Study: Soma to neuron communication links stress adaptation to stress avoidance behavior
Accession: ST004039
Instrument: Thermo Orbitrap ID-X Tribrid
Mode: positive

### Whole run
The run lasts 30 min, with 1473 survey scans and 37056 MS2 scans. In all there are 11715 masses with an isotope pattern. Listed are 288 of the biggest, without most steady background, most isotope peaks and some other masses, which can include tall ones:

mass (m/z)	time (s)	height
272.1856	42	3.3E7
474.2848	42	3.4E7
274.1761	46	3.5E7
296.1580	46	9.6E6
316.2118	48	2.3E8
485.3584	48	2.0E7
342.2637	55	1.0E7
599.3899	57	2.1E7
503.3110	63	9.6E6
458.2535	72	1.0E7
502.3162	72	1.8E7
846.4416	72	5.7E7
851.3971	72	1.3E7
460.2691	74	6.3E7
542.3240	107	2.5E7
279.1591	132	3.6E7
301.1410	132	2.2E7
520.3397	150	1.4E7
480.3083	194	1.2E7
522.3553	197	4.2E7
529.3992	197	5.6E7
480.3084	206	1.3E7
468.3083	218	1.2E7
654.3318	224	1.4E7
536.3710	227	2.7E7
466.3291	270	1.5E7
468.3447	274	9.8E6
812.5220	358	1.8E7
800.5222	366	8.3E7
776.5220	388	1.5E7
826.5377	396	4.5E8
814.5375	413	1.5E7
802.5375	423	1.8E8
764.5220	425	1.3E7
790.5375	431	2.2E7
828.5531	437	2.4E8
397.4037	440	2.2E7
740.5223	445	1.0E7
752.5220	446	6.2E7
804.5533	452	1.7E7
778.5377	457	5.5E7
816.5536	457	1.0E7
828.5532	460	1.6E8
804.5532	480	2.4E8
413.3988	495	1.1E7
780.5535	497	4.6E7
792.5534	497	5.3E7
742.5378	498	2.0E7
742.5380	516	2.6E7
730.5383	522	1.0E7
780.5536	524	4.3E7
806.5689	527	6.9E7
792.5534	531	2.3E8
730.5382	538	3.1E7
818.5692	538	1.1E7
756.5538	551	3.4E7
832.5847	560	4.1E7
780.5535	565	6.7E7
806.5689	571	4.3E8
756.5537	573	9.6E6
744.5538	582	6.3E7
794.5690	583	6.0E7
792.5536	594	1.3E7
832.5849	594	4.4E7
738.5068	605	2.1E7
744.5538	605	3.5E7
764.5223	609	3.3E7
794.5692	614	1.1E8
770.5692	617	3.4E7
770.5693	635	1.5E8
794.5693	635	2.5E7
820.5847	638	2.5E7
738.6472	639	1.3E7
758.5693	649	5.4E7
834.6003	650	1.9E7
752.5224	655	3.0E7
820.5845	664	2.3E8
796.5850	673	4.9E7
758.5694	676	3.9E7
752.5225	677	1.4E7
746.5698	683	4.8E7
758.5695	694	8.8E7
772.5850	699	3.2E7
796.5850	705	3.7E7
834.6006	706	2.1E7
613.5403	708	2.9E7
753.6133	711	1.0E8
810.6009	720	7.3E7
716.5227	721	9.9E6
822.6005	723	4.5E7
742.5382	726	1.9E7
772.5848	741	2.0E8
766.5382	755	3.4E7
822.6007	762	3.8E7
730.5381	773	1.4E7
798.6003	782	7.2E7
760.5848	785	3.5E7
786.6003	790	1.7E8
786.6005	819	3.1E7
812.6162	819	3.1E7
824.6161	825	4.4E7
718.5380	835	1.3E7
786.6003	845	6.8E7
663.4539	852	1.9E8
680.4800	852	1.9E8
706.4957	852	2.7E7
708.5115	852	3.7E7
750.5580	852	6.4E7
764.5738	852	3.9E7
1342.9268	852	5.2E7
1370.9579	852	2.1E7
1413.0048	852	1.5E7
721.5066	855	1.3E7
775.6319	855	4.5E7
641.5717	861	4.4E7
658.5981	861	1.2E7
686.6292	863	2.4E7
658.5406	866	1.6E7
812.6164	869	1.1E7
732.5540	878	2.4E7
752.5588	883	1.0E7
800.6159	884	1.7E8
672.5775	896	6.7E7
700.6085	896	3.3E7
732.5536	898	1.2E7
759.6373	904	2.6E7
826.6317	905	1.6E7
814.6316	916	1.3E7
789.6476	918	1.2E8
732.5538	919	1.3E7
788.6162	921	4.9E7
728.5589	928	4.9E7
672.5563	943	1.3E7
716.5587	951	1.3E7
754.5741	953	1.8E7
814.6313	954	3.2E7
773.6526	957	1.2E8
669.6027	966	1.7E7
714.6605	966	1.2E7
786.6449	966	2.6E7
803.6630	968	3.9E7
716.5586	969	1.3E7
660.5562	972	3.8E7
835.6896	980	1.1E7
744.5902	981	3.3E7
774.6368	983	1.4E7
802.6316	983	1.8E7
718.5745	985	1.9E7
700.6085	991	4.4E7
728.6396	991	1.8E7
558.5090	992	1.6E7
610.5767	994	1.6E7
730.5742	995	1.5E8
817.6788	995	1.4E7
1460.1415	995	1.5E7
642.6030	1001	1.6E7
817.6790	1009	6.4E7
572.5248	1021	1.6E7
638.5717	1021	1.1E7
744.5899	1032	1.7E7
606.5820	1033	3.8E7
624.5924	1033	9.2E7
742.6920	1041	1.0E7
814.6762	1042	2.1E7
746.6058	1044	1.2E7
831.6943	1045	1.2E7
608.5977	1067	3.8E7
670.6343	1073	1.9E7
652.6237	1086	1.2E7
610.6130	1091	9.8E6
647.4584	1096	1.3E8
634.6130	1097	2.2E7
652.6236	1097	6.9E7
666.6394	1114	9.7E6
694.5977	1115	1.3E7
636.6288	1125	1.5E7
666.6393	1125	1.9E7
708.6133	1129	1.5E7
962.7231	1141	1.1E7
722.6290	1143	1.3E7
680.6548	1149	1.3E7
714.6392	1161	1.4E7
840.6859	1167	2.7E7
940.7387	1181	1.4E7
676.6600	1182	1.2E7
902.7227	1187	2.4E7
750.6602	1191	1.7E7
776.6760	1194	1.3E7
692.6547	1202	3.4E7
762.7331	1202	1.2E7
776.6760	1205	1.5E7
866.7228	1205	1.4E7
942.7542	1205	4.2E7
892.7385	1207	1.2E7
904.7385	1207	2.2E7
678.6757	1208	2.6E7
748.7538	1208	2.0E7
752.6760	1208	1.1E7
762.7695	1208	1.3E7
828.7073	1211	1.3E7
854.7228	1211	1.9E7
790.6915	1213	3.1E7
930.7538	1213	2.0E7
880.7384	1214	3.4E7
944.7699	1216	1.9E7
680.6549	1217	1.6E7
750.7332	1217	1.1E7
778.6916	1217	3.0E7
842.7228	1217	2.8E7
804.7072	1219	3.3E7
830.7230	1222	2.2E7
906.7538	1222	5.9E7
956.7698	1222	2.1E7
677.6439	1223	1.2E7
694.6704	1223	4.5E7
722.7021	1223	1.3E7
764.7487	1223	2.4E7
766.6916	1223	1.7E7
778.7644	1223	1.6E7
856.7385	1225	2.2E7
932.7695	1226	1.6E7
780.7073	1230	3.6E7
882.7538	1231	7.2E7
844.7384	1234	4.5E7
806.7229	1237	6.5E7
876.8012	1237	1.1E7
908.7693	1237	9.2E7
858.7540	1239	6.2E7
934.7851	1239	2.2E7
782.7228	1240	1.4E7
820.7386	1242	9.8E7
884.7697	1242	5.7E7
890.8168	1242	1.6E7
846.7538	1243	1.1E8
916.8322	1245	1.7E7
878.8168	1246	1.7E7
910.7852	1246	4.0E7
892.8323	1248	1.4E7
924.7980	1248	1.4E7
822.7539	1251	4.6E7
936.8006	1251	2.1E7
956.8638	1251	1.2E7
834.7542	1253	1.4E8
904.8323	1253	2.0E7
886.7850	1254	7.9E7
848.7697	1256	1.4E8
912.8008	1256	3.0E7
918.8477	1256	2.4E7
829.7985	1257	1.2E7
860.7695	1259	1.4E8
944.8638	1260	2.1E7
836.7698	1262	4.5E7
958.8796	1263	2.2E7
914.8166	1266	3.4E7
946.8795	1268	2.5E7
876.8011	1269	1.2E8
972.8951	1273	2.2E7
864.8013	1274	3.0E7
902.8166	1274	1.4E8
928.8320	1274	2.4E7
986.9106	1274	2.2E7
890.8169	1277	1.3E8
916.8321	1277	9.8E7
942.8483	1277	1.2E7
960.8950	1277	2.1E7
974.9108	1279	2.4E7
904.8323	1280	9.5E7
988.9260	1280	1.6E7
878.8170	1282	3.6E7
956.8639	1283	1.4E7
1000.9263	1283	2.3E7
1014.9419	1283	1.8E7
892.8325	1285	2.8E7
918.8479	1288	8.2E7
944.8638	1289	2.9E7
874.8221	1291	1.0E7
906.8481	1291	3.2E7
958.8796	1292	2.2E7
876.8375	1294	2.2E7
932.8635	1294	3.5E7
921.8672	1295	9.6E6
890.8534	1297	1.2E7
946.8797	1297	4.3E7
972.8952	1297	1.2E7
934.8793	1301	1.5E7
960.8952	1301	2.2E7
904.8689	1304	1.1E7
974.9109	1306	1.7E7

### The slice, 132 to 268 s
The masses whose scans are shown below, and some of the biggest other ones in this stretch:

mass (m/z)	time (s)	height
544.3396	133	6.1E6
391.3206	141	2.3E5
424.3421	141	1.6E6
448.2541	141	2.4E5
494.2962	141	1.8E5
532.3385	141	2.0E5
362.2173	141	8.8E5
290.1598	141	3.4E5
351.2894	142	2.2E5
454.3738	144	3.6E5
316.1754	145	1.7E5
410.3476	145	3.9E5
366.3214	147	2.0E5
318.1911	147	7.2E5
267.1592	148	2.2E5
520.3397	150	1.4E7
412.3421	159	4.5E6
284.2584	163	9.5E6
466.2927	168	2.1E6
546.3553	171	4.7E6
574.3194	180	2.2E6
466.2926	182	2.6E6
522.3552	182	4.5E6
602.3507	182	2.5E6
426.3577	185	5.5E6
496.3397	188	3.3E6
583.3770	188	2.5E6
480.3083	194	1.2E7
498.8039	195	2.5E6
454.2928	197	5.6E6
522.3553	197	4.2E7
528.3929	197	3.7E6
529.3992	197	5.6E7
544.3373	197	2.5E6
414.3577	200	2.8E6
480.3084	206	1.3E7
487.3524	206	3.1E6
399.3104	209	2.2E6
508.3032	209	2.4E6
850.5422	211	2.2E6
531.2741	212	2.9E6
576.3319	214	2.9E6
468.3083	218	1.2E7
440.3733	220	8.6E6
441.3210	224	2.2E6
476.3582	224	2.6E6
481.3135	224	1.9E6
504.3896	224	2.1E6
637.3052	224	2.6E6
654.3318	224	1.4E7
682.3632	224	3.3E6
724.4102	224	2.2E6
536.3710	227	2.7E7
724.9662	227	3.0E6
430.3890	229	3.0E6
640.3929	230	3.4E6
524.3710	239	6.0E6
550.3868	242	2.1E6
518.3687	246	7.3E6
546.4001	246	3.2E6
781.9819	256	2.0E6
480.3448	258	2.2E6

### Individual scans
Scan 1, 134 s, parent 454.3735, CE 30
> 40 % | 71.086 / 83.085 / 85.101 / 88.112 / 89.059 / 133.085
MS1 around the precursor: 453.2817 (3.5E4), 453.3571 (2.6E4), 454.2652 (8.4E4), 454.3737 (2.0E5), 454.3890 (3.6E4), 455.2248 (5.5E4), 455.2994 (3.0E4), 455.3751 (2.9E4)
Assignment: Best ion formula, uncertain: C23H52NO7+. Estimated probability 0.80.
Annotated peaks:
  m/z 71.086 C5H11+
  m/z 83.085 C6H11+
  m/z 85.101 C6H13+
  m/z 89.059 C4H9O2+
  m/z 133.085 C6H13O3+

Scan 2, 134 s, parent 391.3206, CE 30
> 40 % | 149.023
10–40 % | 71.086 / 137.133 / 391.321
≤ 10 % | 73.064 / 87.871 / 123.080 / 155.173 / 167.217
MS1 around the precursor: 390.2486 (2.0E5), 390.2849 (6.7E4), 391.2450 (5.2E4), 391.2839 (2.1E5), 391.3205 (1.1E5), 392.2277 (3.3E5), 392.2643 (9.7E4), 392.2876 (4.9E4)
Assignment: Best ion formula, uncertain: C25H43O3+. The spectrum may be mixed.

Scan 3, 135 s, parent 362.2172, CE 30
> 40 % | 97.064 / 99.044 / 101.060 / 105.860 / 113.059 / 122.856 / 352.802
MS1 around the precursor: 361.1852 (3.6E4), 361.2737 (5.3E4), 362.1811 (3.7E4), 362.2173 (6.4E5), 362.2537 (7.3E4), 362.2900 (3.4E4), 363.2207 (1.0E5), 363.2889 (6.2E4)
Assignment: Ion formula C17H32NO7+; adduct and structure open. Estimated probability 0.97.
Structure candidates for C17H28O7 [M+NH4]+, most likely first:
  [6-oxo-6-(2-prop-2-enoyloxyethoxy)hexyl] 6-hydroxyhexanoate, C=CC(=O)OCCOC(=O)CCCCCOC(=O)CCCCCO: 0.11
  C=CC(=O)OCCCOC(C1COC(C)(C)O1)C1COC(C)(C)O1: 0.04
  not listed: 0.85
Annotated peaks:
  m/z 97.064 C6H9O+
  m/z 99.044 C5H7O2+
  m/z 101.060 C5H9O2+
  m/z 113.059 C6H9O2+

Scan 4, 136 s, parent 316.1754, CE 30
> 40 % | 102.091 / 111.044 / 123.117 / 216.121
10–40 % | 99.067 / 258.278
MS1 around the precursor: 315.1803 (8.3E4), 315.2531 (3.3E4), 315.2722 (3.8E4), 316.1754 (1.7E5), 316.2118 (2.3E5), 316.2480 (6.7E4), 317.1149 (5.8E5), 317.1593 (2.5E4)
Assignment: Best ion formula, uncertain: C15H26NO6+. Estimated probability 0.81. The spectrum may be mixed.
Annotated peaks:
  m/z 102.091 C5H12NO+
  m/z 111.044 C6H7O2+
  m/z 123.117 C9H15+

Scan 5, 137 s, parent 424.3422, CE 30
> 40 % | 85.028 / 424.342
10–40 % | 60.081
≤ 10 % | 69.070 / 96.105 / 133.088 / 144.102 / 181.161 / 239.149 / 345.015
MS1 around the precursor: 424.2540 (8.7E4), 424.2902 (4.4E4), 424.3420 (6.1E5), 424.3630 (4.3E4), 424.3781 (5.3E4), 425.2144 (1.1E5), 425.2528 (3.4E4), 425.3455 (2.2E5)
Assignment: Ion formula C25H46NO4+; adduct and structure open. Estimated probability 1.00. Class: Fatty Acyls.
Annotated peaks:
  m/z 60.081 C3H10N+
  m/z 69.070 C5H9+
  m/z 85.028 C4H5O2+
  m/z 144.102 C7H14NO2+
  m/z 424.342 C25H46NO4+ precursor

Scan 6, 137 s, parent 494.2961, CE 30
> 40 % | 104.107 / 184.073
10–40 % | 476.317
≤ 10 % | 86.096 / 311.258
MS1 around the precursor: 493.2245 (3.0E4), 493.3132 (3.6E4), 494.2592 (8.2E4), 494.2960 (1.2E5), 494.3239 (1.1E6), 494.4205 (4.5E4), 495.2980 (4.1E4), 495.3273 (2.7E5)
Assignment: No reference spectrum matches. No confident formula. Small ions: 104.107 C5H14NO+, 86.096 C5H12N+. The spectrum may be mixed.

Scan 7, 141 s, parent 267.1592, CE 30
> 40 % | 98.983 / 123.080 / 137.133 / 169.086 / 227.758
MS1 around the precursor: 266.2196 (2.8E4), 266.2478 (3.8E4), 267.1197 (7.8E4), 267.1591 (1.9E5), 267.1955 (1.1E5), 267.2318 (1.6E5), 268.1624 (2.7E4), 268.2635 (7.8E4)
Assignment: Ion formula C15H23O4+; adduct and structure open. Estimated probability 0.97.
Annotated peaks:
  m/z 123.080 C8H11O+
  m/z 137.133 C10H17+
  m/z 169.086 C9H13O3+ loss of C6H10O

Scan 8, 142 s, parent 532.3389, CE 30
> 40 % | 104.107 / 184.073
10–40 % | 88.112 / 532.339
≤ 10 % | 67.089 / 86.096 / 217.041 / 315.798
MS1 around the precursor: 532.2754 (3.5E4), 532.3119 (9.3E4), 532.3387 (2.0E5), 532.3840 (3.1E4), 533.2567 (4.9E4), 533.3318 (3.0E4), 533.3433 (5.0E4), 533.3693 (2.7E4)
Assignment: LPC 19:3, C27H50NO7P, [M+H]+; lysophosphatidylcholine by its class-specific fragments. Double-bond position and branching are not determined.
Annotated peaks:
  m/z 86.096 C5H12N+
  m/z 88.112 C5H14N+
  m/z 104.107 C5H14NO+
  m/z 184.073 C5H15NO4P+
  m/z 532.339 C27H51NO7P+ precursor

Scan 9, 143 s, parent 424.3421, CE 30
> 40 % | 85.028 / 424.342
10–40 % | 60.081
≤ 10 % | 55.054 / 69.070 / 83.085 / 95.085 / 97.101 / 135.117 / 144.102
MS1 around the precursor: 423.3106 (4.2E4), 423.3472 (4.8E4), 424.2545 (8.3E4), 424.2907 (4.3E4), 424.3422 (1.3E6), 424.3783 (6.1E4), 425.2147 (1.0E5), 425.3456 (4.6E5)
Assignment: Ion formula C25H46NO4+; adduct and structure open. Estimated probability 1.00. Class: Fatty Acyls.
Annotated peaks:
  m/z 60.081 C3H10N+
  m/z 69.070 C5H9+
  m/z 83.085 C6H11+
  m/z 85.028 C4H5O2+
  m/z 97.101 C7H13+
  m/z 135.117 C10H15+
  m/z 144.102 C7H14NO2+
  m/z 424.342 C25H46NO4+ precursor

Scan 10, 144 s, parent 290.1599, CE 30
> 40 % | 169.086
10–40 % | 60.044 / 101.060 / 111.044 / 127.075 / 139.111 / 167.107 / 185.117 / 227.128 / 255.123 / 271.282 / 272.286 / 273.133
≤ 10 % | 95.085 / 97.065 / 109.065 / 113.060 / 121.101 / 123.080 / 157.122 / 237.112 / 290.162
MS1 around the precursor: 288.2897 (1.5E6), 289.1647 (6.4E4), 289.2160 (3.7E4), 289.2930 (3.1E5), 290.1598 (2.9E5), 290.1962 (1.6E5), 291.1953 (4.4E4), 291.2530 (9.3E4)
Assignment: Ion formula C13H24NO6+; adduct and structure open. Estimated probability 0.99.
Annotated peaks:
  m/z 95.085 C7H11+
  m/z 97.065 C6H9O+
  m/z 101.060 C5H9O2+
  m/z 109.065 C7H9O+
  m/z 111.044 C6H7O2+
  m/z 113.060 C6H9O2+
  m/z 121.101 C9H13+
  m/z 123.080 C8H11O+
  m/z 127.075 C7H11O2+
  m/z 139.111 C9H15O+
  m/z 157.122 C9H17O2+
  m/z 167.107 C10H15O2+
  m/z 169.086 C9H13O3+
  m/z 185.117 C10H17O3+
  m/z 227.128 C12H19O4+ loss of CH5NO2
  m/z 237.112 C13H17O4+ loss of 2 H2O + NH3
  m/z 255.123 C13H19O5+ loss of H2O + NH3
  m/z 273.133 C13H21O6+ loss of NH3
  m/z 290.162 C13H24NO6+ precursor

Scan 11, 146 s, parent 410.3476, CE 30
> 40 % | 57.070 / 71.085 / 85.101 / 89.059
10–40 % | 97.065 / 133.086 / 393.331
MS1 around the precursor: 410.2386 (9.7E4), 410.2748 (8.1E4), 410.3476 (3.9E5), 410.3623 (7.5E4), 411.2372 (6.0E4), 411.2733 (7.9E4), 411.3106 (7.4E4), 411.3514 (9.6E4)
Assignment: Tentatively 2-[2-[2-[2-(2-undecoxyethoxy)ethoxy]ethoxy]ethoxy]ethanol, CCCCCCCCCCCOCCOCCOCCOCCOCCO or a related isomer (C21H44O6, [M+NH4]+). Estimated probability 0.53. Class: Organooxygen compounds. The spectrum may be mixed.
Annotated peaks:
  m/z 57.070 C4H9+
  m/z 71.085 C5H11+
  m/z 85.101 C6H13+
  m/z 97.065 C6H9O+

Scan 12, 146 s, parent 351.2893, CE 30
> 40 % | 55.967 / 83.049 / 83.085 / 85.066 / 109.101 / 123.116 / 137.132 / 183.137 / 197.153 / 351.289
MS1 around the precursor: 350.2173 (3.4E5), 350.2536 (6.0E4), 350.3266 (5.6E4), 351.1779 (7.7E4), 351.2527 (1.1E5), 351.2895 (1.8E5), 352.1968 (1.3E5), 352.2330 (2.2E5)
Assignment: Best ion formula, uncertain: C22H39O3+. Estimated probability 0.81. The spectrum may be mixed.
Structure candidates for C22H38O3 [M+H]+, most likely first:
  3,7-dimethylocta-1,6-dien-3-yl 3-oxododecanoate, C=CC(C)(CCC=C(C)C)OC(=O)CC(=O)CCCCCCCCC: 0.08
  C=CC(C)(CCC=C(C)C)OC(=O)CC1(C)CCC(C(C)C)C(O)C1: 0.04
  Tornabeatin A, CCCCCCC=CCCCCCCCC=C1CC(C)(CO)OC1=O: 0.03
  [(1E)-3,7-dimethylocta-1,6-dienyl] 3-oxododecanoate, CCCCCCCCCC(=O)CC(=O)OC=CC(C)CCC=C(C)C: 0.03
  not listed: 0.82
Annotated peaks:
  m/z 83.049 C5H7O+
  m/z 83.085 C6H11+
  m/z 109.101 C8H13+
  m/z 123.116 C9H15+
  m/z 137.132 C10H17+
  m/z 183.137 C11H19O2+
  m/z 197.153 C12H21O2+
  m/z 351.289 C22H39O3+ precursor

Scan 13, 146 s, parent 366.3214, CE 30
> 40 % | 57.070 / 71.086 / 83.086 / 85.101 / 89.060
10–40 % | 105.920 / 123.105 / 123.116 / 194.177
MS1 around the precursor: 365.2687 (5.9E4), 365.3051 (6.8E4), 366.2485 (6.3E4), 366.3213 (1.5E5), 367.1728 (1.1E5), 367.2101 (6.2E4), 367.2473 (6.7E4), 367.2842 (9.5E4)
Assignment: Ion formula C19H44NO5+; adduct and structure open. Estimated probability 0.98. Class: Organooxygen compounds.
Annotated peaks:
  m/z 57.070 C4H9+
  m/z 71.086 C5H11+
  m/z 83.086 C6H11+
  m/z 85.101 C6H13+
  m/z 123.116 C9H15+

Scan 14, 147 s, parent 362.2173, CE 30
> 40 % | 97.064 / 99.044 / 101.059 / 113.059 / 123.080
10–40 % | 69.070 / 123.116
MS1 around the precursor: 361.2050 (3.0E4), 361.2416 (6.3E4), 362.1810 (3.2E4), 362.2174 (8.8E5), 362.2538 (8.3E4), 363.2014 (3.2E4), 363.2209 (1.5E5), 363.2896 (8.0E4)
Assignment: Ion formula C17H32NO7+; adduct and structure open. Estimated probability 0.97.
Annotated peaks:
  m/z 69.070 C5H9+
  m/z 97.064 C6H9O+
  m/z 99.044 C5H7O2+
  m/z 101.059 C5H9O2+
  m/z 113.059 C6H9O2+
  m/z 123.080 C8H11O+
  m/z 123.116 C9H15+

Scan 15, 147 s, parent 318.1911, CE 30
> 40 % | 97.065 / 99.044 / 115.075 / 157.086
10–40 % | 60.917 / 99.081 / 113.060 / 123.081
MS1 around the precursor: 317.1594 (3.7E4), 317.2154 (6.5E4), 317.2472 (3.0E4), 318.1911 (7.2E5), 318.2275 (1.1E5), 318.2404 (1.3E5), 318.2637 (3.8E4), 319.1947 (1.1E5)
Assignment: Best ion formula, uncertain: C15H28NO6+. Estimated probability 0.87.
Annotated peaks:
  m/z 97.065 C6H9O+
  m/z 99.044 C5H7O2+
  m/z 99.081 C6H11O+
  m/z 113.060 C6H9O2+
  m/z 115.075 C6H11O2+
  m/z 123.081 C8H11O+
  m/z 157.086 C8H13O3+

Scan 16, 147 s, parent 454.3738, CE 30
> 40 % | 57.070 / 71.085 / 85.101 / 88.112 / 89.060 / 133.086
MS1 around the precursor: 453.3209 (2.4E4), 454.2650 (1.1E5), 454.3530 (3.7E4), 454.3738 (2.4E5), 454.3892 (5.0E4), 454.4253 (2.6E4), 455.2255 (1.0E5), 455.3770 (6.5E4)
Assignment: Ion formula C23H52NO7+; adduct and structure open. Estimated probability 1.00. Class: Organooxygen compounds.
Annotated peaks:
  m/z 57.070 C4H9+
  m/z 71.085 C5H11+
  m/z 85.101 C6H13+
  m/z 89.060 C4H9O2+
  m/z 133.086 C6H13O3+

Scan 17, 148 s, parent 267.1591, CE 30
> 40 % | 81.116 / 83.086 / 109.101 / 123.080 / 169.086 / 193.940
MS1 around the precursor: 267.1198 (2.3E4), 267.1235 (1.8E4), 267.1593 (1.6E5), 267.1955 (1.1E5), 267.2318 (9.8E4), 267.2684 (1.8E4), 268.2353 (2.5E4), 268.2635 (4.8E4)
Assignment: Ion formula C15H23O4+; adduct and structure open. Estimated probability 0.96.
Annotated peaks:
  m/z 83.086 C6H11+
  m/z 109.101 C8H13+
  m/z 123.080 C8H11O+
  m/z 169.086 C9H13O3+ loss of C6H10O

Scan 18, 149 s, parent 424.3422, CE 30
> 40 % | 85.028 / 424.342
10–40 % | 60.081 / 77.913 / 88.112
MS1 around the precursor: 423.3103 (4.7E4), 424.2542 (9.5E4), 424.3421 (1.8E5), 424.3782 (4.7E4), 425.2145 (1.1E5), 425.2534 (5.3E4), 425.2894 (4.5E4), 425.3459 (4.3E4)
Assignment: Ion formula C25H46NO4+; adduct and structure open. Estimated probability 0.95. Class: Fatty Acyls.
Annotated peaks:
  m/z 60.081 C3H10N+
  m/z 85.028 C4H5O2+
  m/z 88.112 C5H14N+
  m/z 424.342 C25H46NO4+ precursor

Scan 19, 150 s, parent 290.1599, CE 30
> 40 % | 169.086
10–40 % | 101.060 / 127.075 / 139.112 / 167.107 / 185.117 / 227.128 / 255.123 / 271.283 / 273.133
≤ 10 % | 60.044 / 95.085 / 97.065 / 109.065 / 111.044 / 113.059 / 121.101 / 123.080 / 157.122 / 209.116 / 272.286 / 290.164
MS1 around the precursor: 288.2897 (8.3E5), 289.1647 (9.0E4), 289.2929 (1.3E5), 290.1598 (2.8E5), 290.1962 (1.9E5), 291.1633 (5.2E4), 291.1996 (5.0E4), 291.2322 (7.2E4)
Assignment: Ion formula C13H24NO6+; adduct and structure open. Estimated probability 0.99.
Annotated peaks:
  m/z 95.085 C7H11+
  m/z 97.065 C6H9O+
  m/z 101.060 C5H9O2+
  m/z 109.065 C7H9O+
  m/z 111.044 C6H7O2+
  m/z 113.059 C6H9O2+
  m/z 121.101 C9H13+
  m/z 123.080 C8H11O+
  m/z 127.075 C7H11O2+
  m/z 139.112 C9H15O+
  m/z 157.122 C9H17O2+
  m/z 167.107 C10H15O2+
  m/z 169.086 C9H13O3+
  m/z 185.117 C10H17O3+
  m/z 209.116 C12H17O3+
  m/z 227.128 C12H19O4+ loss of CH5NO2
  m/z 255.123 C13H19O5+ loss of H2O + NH3
  m/z 273.133 C13H21O6+ loss of NH3

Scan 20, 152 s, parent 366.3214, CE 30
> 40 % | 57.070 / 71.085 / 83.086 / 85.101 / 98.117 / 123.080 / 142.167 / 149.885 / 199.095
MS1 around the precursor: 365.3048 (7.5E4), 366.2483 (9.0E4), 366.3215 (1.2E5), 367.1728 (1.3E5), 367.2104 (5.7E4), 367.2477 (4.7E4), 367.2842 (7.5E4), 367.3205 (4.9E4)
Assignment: Ion formula C19H44NO5+; adduct and structure open. Another ion of the same compound would help confirm this. Estimated probability 0.93.
Annotated peaks:
  m/z 57.070 C4H9+
  m/z 71.085 C5H11+
  m/z 83.086 C6H11+
  m/z 85.101 C6H13+
  m/z 123.080 C8H11O+

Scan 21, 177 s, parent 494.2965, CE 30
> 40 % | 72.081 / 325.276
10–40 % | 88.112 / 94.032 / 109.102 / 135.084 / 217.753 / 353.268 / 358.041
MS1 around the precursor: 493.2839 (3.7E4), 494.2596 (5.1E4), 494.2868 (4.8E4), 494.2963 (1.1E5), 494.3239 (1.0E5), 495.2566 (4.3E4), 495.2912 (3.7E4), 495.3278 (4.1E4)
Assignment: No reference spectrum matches. No confident formula. Small ions: 88.112 C5H14N+, 72.081 C4H10N+. The spectrum may be mixed.

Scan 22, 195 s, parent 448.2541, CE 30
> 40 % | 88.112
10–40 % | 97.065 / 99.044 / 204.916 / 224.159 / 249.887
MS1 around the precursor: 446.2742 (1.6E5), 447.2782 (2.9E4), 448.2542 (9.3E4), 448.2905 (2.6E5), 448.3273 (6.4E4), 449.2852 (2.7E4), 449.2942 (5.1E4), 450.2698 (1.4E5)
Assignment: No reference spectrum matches. No confident formula. Small ions: 99.044 C5H7O2+, 97.065 C6H9O+, 88.112 C5H14N+. The spectrum may be mixed.

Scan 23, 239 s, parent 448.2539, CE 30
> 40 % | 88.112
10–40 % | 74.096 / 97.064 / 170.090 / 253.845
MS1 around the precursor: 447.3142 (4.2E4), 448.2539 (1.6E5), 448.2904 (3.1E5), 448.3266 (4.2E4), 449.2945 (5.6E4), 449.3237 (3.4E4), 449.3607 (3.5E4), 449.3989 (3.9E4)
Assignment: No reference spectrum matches. No confident formula. Small ions: 97.064 C6H9O+, 88.112 C5H14N+, 74.096 C4H12N+. The spectrum may be mixed.

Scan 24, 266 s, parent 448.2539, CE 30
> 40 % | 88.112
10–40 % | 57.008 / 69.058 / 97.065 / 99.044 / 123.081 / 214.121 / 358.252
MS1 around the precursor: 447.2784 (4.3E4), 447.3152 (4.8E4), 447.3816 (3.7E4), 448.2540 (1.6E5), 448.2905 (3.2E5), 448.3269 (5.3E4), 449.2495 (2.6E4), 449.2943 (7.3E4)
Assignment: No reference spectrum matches. No confident formula. Small ions: 99.044 C5H7O2+, 97.065 C6H9O+, 88.112 C5H14N+. The spectrum may be mixed.

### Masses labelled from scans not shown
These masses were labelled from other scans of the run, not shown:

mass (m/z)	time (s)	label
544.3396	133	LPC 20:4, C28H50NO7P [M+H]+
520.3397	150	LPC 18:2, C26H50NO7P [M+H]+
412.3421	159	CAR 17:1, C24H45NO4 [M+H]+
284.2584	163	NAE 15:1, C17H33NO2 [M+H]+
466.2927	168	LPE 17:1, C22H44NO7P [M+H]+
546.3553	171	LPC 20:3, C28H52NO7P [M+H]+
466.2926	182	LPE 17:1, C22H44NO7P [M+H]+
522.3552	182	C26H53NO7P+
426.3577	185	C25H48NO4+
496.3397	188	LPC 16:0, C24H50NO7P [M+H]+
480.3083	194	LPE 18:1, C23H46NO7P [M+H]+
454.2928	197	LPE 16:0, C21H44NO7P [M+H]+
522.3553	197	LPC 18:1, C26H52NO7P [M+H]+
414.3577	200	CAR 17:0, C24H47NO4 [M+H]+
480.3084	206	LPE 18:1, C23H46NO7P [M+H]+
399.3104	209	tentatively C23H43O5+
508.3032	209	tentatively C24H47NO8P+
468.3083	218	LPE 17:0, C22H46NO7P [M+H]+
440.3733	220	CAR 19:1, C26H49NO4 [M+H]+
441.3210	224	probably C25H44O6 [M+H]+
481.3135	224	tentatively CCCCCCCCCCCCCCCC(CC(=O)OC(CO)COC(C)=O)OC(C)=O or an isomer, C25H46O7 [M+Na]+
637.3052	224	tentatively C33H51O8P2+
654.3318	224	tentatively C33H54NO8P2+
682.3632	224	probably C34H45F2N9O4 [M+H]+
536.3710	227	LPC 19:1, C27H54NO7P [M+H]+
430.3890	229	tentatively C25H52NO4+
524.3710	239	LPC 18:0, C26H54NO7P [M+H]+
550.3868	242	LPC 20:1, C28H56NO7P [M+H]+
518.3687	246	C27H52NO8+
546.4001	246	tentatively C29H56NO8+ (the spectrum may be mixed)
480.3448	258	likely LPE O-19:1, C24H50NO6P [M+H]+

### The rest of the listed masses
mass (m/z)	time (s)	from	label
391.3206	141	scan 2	tentatively C25H43O3+ (the spectrum may be mixed)
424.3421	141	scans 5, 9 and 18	C25H46NO4+
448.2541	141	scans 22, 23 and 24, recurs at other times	unlabelled (perhaps background, or a peak's tail)
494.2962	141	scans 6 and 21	unlabelled
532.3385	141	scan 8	LPC 19:3, C27H50NO7P [M+H]+
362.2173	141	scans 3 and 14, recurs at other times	C17H32NO7+ (perhaps background, or a peak's tail)
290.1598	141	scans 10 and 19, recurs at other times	C13H24NO6+ (perhaps background, or a peak's tail)
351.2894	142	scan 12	tentatively C22H39O3+ (the spectrum may be mixed)
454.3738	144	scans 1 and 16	tentatively C23H52NO7+
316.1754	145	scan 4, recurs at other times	tentatively C15H26NO6+ (the spectrum may be mixed) (perhaps background, or a peak's tail)
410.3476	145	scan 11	tentatively 2-[2-[2-[2-(2-undecoxyethoxy)ethoxy]ethoxy]ethoxy]ethanol or an isomer, C21H44O6 [M+NH4]+ (the spectrum may be mixed), usually a lab contaminant
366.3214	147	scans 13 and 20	C19H44NO5+
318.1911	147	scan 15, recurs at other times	tentatively C15H28NO6+ (perhaps background, or a peak's tail)
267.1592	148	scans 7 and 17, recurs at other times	C15H23O4+ (perhaps background, or a peak's tail)
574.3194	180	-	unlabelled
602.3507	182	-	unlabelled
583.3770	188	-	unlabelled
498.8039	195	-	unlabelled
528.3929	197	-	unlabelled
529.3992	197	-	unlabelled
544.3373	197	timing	probably [M+Na]+ of the molecule that gives 522.3553 (LPC 18:1)
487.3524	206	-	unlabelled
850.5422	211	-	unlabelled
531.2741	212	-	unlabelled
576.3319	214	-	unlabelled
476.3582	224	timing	probably [M+NH4]+ of the molecule that gives 481.3135 (C25H46O7)
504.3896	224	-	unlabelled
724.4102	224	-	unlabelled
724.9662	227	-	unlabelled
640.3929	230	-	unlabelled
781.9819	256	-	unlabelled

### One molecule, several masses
- At 197 s, 2 masses probably come from one molecule, LPC 18:1 (C26H52NO7P): 522.3553 [M+H]+ and 544.3373 [M+Na]+.
- At 224 s, 2 masses probably come from one molecule, tentatively CCCCCCCCCCCCCCCC(CC(=O)OC(CO)COC(C)=O)OC(C)=O or an isomer (C25H46O7): 481.3135 [M+Na]+ and 476.3582 [M+NH4]+.